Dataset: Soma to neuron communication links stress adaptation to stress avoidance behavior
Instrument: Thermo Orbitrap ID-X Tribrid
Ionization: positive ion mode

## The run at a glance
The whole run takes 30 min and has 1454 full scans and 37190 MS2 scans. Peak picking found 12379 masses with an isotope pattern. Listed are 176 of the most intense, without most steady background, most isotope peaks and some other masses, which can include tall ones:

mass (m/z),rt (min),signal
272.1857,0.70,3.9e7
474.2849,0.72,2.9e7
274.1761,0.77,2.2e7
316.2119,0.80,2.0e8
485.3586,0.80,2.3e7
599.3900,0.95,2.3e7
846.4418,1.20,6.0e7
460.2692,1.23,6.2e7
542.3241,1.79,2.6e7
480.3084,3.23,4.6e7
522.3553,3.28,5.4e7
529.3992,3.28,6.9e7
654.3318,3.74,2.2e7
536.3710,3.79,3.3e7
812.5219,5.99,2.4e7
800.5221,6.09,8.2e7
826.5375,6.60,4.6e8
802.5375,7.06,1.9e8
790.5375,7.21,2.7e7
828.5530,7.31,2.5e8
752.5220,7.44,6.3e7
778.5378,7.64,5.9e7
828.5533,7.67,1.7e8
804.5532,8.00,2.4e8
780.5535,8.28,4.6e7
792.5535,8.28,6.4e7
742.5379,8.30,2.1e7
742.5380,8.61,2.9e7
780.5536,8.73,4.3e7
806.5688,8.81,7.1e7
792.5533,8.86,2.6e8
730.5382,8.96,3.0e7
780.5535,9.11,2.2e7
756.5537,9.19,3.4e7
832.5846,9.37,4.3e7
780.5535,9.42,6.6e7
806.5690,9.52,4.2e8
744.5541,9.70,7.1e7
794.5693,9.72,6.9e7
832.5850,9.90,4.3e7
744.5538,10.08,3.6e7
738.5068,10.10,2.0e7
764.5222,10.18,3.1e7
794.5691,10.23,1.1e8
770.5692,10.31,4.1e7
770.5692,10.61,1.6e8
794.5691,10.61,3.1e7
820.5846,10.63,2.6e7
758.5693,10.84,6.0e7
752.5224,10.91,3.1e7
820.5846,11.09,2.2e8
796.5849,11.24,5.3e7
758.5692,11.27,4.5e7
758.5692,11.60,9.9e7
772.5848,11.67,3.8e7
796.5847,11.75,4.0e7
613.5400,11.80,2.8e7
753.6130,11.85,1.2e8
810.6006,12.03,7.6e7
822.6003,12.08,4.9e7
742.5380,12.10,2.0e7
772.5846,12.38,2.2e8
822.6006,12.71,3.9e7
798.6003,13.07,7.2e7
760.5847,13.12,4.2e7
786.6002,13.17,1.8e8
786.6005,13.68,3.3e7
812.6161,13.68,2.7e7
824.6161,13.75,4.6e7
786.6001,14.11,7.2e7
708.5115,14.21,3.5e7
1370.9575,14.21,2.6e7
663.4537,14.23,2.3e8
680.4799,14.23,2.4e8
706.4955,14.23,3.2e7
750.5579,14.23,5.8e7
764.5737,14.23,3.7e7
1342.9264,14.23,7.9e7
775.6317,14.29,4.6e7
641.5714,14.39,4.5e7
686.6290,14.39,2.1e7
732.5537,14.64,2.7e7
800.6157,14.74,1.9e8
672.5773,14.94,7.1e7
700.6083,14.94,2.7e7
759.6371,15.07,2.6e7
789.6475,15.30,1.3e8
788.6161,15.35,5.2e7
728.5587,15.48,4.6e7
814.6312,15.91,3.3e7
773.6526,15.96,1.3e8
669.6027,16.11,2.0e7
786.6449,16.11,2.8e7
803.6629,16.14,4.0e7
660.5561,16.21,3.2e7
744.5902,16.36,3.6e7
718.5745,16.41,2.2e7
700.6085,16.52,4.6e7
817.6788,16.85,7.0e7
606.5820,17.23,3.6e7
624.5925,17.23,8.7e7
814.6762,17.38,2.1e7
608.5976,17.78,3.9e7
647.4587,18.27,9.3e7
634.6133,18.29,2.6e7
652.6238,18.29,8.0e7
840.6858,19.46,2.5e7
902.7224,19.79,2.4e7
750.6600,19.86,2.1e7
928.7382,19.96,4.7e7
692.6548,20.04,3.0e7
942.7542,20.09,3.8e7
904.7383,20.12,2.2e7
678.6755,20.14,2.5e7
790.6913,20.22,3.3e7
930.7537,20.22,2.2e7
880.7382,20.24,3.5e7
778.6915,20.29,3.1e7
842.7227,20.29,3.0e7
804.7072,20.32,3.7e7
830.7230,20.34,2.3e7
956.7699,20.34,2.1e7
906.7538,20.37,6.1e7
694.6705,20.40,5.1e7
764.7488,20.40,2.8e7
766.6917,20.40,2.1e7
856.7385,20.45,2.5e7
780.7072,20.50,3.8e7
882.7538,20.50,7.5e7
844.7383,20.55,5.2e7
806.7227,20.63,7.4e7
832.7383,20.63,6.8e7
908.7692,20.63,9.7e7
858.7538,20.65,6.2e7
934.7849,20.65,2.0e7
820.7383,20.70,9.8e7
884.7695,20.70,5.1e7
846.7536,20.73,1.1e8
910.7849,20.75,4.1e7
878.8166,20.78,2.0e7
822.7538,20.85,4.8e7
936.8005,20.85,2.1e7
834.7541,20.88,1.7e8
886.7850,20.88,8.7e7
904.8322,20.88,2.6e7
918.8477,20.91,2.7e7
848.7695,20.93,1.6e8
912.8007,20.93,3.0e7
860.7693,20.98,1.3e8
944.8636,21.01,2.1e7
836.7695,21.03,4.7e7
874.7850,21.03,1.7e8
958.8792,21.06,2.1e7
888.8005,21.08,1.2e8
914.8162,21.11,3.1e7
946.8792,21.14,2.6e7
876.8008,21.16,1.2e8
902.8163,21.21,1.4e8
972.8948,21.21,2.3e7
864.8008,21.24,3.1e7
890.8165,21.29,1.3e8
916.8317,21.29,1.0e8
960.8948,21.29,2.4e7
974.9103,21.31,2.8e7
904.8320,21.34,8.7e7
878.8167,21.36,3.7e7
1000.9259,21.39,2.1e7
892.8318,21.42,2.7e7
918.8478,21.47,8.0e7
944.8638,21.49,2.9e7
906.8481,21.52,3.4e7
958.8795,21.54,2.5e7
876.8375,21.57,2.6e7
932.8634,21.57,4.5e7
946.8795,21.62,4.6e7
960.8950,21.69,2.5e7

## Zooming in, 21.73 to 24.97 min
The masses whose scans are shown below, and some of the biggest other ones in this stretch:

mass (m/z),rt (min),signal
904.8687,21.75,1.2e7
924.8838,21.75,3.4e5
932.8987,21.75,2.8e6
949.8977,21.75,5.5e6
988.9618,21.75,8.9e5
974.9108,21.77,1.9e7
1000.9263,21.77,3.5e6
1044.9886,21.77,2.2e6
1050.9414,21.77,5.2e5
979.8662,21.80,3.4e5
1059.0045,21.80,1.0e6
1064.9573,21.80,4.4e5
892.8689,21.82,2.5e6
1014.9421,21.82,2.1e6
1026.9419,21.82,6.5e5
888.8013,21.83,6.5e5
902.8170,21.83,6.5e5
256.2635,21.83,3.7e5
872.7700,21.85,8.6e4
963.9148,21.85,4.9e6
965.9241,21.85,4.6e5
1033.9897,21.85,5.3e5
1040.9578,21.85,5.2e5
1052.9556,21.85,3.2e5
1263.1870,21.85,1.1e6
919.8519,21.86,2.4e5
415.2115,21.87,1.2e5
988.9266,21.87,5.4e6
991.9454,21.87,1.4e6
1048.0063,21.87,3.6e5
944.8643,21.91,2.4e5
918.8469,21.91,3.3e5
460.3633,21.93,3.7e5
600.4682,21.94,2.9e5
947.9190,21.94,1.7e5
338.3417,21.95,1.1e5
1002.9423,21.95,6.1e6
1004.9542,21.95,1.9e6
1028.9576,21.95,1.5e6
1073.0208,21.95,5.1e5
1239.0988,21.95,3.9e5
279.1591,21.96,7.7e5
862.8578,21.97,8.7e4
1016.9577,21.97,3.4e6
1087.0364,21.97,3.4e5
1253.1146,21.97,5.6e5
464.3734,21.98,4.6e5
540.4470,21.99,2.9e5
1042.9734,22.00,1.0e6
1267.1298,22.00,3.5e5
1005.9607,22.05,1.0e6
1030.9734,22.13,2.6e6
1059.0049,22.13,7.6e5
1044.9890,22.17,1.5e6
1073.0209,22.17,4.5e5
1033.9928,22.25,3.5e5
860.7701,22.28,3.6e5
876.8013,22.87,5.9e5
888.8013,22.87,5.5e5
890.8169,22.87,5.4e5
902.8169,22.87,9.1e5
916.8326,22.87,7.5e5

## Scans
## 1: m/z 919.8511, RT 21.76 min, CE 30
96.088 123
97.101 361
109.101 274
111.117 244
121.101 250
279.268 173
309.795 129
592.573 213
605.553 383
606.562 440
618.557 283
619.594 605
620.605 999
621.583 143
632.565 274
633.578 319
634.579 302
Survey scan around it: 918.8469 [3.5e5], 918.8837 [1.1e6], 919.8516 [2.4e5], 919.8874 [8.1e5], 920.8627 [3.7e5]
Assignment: Ion formula probably C58H112NO6+. What was isolated is the M+1 isotope of that ion. The spectrum may be mixed.

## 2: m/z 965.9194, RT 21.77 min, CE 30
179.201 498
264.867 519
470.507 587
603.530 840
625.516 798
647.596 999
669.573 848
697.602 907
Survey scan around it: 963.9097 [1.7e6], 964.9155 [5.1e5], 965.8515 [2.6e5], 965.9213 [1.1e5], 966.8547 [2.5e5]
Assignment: Ion formula C60H121N2O6+; adduct and structure open. This ion alone may not settle the call. The spectrum may be mixed.

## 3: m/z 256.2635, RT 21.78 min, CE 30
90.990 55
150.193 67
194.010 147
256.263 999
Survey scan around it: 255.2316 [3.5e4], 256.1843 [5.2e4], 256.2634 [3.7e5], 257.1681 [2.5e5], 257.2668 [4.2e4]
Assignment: Ion formula probably C16H34NO+. A better scan would help confirm this.

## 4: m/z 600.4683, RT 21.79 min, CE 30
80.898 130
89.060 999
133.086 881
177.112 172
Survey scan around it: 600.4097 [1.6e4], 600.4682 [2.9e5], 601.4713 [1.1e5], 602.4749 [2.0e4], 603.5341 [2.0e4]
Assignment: [M+NH4]+ of C30H62O10; probably Polidocanol, CCCCCCCCCCCCOCCOCCOCCOCCOCCOCCOCCOCCOCCO or a near isomer. Confidence 0.82.
Peak assignments:
177.112 C8H17O4+
133.086 C6H13O3+
89.060 C4H9O2+

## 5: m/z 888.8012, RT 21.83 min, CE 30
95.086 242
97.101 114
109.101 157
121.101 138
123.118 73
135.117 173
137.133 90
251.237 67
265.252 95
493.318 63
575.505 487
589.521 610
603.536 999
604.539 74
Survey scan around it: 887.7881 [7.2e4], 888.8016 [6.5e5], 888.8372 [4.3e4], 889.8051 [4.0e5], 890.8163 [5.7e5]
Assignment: triacylglycerol; TG 53:3; C56H102O6; [M+NH4]+.
Peak assignments:
265.252 C18H33O+
251.237 C17H31O+
137.133 C10H17+
135.117 C10H15+
123.118 C9H15+
121.101 C9H13+
109.101 C8H13+
97.101 C7H13+
95.086 C7H11+

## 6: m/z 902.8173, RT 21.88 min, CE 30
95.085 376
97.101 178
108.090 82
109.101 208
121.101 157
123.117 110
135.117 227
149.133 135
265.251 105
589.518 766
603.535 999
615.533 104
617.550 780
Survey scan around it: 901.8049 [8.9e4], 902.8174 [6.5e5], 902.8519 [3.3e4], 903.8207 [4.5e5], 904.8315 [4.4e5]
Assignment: triacylglycerol; TG 54:3; C57H104O6; [M+NH4]+.
Peak assignments:
617.550 C40H73O4+
615.533 C40H71O4+
603.535 C39H71O4+
589.518 C38H69O4+
265.251 C18H33O+
149.133 C11H17+
135.117 C10H15+
123.117 C9H15+
121.101 C9H13+
109.101 C8H13+
97.101 C7H13+
95.085 C7H11+

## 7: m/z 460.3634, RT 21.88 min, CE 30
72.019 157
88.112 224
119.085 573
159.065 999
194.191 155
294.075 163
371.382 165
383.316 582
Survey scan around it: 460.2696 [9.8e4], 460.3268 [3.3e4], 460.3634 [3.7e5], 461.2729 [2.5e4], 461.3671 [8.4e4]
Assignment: Ion formula C25H50NO6+; adduct and structure open. Confidence 0.96.
Peak assignments:
194.191 C13H24N+
159.065 C7H11O4+
119.085 C9H11+

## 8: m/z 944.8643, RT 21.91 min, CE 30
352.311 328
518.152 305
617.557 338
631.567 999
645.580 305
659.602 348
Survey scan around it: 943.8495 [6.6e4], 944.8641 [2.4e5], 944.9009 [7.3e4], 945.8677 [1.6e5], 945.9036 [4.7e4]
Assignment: Ion formula C60H114NO6+; adduct and structure open. Confidence 0.96. Class: Glycerolipids.
Peak assignments:
645.580 C42H77O4+
631.567 C41H75O4+
352.311 C26H40+•

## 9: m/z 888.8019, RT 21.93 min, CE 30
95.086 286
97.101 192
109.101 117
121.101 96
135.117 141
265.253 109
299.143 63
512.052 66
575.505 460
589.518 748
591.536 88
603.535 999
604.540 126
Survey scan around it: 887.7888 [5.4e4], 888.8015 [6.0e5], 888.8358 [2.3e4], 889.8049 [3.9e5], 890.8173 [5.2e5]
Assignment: Lipid: TG 53:3 (C56H102O6, [M+NH4]+).
Peak assignments:
603.535 C39H71O4+
589.518 C38H69O4+
265.253 C18H33O+
135.117 C10H15+
121.101 C9H13+
109.101 C8H13+
97.101 C7H13+
95.086 C7H11+

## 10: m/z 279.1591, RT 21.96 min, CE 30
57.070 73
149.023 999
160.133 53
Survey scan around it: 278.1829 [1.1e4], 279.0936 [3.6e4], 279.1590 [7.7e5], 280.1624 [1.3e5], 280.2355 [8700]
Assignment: Ion formula C16H23O4+; adduct and structure open. Confidence 1.00. Class: Benzene and substituted derivatives.
Chance of each structure for C16H22O4 [M+H]+:
Dibutyl phthalate, CCCCOC(=O)c1ccccc1C(=O)OCCCC 0.32
Diisobutyl phthalate, CC(C)COC(=O)c1ccccc1C(=O)OCC(C)C 0.10
Octyl hydrogen phthalate, CCCCCCCCOC(=O)c1ccccc1C(=O)O 0.07
other 0.51
Peak assignments:
149.023 C8H5O3+
57.070 C4H9+

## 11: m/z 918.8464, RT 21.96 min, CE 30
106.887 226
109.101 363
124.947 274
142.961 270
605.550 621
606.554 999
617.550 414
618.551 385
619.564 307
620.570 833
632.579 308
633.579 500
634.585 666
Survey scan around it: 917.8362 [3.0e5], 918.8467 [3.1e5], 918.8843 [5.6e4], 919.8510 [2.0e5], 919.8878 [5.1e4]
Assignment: Lipid: TG 55:2 (C58H108O6, [M+NH4]+).
Peak assignments:
633.579 C41H77O4+
619.564 C40H75O4+
617.550 C40H73O4+
605.550 C39H73O4+
109.101 C8H13+

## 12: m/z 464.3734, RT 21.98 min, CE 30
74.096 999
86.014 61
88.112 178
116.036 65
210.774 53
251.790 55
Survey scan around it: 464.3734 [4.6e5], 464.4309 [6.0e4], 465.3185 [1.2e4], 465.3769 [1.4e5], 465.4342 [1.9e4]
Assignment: Ion formula probably C28H50NO4+. Confidence 0.78.
Peak assignments:
88.112 C5H14N+
74.096 C4H12N+

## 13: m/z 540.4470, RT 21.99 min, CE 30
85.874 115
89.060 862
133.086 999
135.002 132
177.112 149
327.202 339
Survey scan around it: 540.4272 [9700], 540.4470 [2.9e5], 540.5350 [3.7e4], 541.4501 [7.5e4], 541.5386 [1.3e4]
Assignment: Tentatively CCCCCCCCCCCCCCOCCOCCOCCOCCOCCOCCOCCO or a related isomer (C28H58O8, [M+NH4]+). Confidence 0.60. Class: Organooxygen compounds.

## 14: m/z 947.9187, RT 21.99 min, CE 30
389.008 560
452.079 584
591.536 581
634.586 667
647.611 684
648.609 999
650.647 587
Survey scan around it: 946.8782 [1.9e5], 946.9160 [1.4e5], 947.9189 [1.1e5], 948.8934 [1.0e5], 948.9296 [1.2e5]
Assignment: Ion formula probably C61H120NO5+. What was isolated is the M+1 isotope of that ion.

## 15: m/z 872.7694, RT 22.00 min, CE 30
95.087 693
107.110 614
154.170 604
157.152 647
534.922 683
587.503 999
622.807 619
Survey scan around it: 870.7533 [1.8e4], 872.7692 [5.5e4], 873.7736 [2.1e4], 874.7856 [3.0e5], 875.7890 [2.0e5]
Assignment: Ion formula probably C55H102NO6+. Much of the strong signal is not assigned to this ion.

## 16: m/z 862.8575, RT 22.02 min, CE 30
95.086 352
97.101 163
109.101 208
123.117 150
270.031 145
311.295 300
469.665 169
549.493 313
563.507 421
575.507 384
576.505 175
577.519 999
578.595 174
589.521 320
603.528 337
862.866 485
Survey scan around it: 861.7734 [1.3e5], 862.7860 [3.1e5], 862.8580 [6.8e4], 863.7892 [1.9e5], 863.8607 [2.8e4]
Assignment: Low-mass fragments fit 109.101 C8H13+, 97.101 C7H13+, 95.086 C7H11+. The spectrum may be mixed.

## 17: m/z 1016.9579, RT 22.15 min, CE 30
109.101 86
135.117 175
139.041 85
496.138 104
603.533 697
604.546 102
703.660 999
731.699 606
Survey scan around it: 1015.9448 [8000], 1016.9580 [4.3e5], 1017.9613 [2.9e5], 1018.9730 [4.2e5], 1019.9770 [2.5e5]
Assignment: Ion formula probably C65H126NO6+.
Peak assignments:
703.660 C46H87O4+
603.533 C39H71O4+
135.117 C10H15+
109.101 C8H13+

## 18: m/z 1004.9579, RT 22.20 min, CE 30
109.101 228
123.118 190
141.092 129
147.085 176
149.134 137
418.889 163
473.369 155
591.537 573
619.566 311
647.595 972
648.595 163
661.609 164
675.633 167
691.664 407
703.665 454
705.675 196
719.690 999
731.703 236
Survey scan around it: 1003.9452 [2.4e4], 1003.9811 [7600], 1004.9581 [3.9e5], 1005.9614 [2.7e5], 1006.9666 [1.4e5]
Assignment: [M+NH4]+ of TG 61:1, C64H122O6 (rule-based lipid annotation).
Peak assignments:
719.690 C47H91O4+
705.675 C46H89O4+
647.595 C42H79O4+
619.566 C40H75O4+
109.101 C8H13+

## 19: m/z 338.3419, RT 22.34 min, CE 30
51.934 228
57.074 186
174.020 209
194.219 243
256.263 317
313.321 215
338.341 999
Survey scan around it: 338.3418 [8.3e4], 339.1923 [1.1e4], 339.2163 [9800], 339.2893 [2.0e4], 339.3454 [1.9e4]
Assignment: Ion formula probably C22H44NO+.

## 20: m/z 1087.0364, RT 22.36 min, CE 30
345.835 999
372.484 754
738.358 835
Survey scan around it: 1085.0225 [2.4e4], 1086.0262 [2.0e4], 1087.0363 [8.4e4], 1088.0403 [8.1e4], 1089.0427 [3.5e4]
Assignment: Ion formula probably C70H136NO6+. A better scan would help confirm this. Much of the strong signal is not assigned to this ion.

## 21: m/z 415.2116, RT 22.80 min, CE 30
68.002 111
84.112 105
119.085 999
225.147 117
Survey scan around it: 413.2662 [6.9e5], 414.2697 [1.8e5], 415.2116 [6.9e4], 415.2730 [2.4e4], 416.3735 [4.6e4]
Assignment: Ion formula C24H31O6+; adduct and structure open. Confidence 0.97.
Chance of each structure:
Schizandrin, COc1cc2c(c(OC)c1OC)-c1c(cc(OC)c(OC)c1OC)CC(C)(O)C(C)C2 as [M+H-H2O]+ 0.26
Dimethyldibenzylidene sorbitol, Cc1ccc(C2OC3COC(c4ccc(C)c(C)c4)OC3C(C(O)CO)O2)cc1C as [M+H]+ 0.06
CCc1ccc(C2OC3COC(c4ccc(CC)cc4)OC3C(C(O)CO)O2)cc1 as [M+H]+ 0.03
other 0.65
Peak assignments:
225.147 C13H21O3+
119.085 C9H11+

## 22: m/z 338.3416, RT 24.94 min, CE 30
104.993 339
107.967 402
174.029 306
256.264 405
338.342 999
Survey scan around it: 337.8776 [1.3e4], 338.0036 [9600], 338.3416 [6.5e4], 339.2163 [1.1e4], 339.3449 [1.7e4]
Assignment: Ion formula probably C22H44NO+.

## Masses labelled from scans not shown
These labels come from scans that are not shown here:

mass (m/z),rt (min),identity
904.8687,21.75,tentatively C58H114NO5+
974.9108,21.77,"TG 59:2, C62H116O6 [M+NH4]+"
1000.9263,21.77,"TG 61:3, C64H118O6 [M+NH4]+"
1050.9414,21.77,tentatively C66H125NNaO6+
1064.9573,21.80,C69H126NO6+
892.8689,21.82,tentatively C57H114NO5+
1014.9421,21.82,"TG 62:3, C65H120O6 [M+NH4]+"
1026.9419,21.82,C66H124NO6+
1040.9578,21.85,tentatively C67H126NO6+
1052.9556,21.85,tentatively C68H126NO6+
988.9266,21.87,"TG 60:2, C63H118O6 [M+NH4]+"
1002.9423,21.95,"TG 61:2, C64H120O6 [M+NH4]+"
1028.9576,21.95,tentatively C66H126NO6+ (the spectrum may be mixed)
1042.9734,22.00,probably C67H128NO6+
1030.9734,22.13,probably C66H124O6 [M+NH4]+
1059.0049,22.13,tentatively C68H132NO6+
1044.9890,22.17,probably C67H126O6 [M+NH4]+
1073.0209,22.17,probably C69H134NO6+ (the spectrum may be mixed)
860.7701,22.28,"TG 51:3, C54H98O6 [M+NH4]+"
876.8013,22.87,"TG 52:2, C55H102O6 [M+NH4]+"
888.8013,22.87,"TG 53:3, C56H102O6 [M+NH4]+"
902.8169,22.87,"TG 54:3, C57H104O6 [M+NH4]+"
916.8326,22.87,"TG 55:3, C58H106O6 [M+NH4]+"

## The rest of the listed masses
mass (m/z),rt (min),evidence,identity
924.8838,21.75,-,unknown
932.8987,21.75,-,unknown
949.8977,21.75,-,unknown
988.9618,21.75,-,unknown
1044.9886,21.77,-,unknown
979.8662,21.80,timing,probably [M+Na]+ of the molecule that gives 974.9108 (TG 59:2)
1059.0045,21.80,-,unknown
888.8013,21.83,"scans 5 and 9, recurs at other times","TG 53:3, C56H102O6 [M+NH4]+ (perhaps background, or a peak's tail)"
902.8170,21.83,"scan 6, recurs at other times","TG 54:3, C57H104O6 [M+NH4]+ (perhaps background, or a peak's tail)"
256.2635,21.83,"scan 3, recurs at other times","tentatively C16H34NO+ (perhaps background, or a peak's tail)"
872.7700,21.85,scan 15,tentatively C55H102NO6+ (the spectrum may be mixed)
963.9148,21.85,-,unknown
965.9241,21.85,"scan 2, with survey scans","probably an isotope peak of 963.9148, and not the ion that its scan alone suggests"
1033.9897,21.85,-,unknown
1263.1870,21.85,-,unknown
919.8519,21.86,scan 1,perhaps an isotope peak of C58H112NO6+
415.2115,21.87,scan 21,C24H31O6+
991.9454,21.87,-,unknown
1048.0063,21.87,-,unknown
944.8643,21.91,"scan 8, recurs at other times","C60H114NO6+ (perhaps background, or a peak's tail)"
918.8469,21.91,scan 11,"TG 55:2, C58H108O6 [M+NH4]+"
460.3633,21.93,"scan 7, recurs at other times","C25H50NO6+ (perhaps background, or a peak's tail)"
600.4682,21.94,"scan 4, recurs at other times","likely Polidocanol or an isomer, C30H62O10 [M+NH4]+, usually a lab contaminant (perhaps background, or a peak's tail)"
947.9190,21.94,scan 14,perhaps an isotope peak of C61H120NO5+
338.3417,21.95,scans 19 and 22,tentatively C22H44NO+
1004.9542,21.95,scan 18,"TG 61:1, C64H122O6 [M+NH4]+"
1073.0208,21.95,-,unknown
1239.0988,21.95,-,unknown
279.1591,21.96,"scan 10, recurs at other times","C16H23O4+ (perhaps background, or a peak's tail)"
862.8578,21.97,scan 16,unknown
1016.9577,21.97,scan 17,tentatively C65H126NO6+
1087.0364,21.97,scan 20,tentatively C70H136NO6+ (the spectrum may be mixed)
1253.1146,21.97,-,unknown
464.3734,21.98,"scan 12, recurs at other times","tentatively C28H50NO4+ (perhaps background, or a peak's tail)"
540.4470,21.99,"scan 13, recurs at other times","tentatively CCCCCCCCCCCCCCOCCOCCOCCOCCOCCOCCOCCO or an isomer, C28H58O8 [M+NH4]+, usually a lab contaminant (perhaps background, or a peak's tail)"
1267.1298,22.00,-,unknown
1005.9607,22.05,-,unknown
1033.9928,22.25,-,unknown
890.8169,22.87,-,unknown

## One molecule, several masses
- At 21.77 min, 2 masses probably come from one molecule, TG 59:2 (C62H116O6): 974.9108 [M+NH4]+ and 979.8662 [M+Na]+.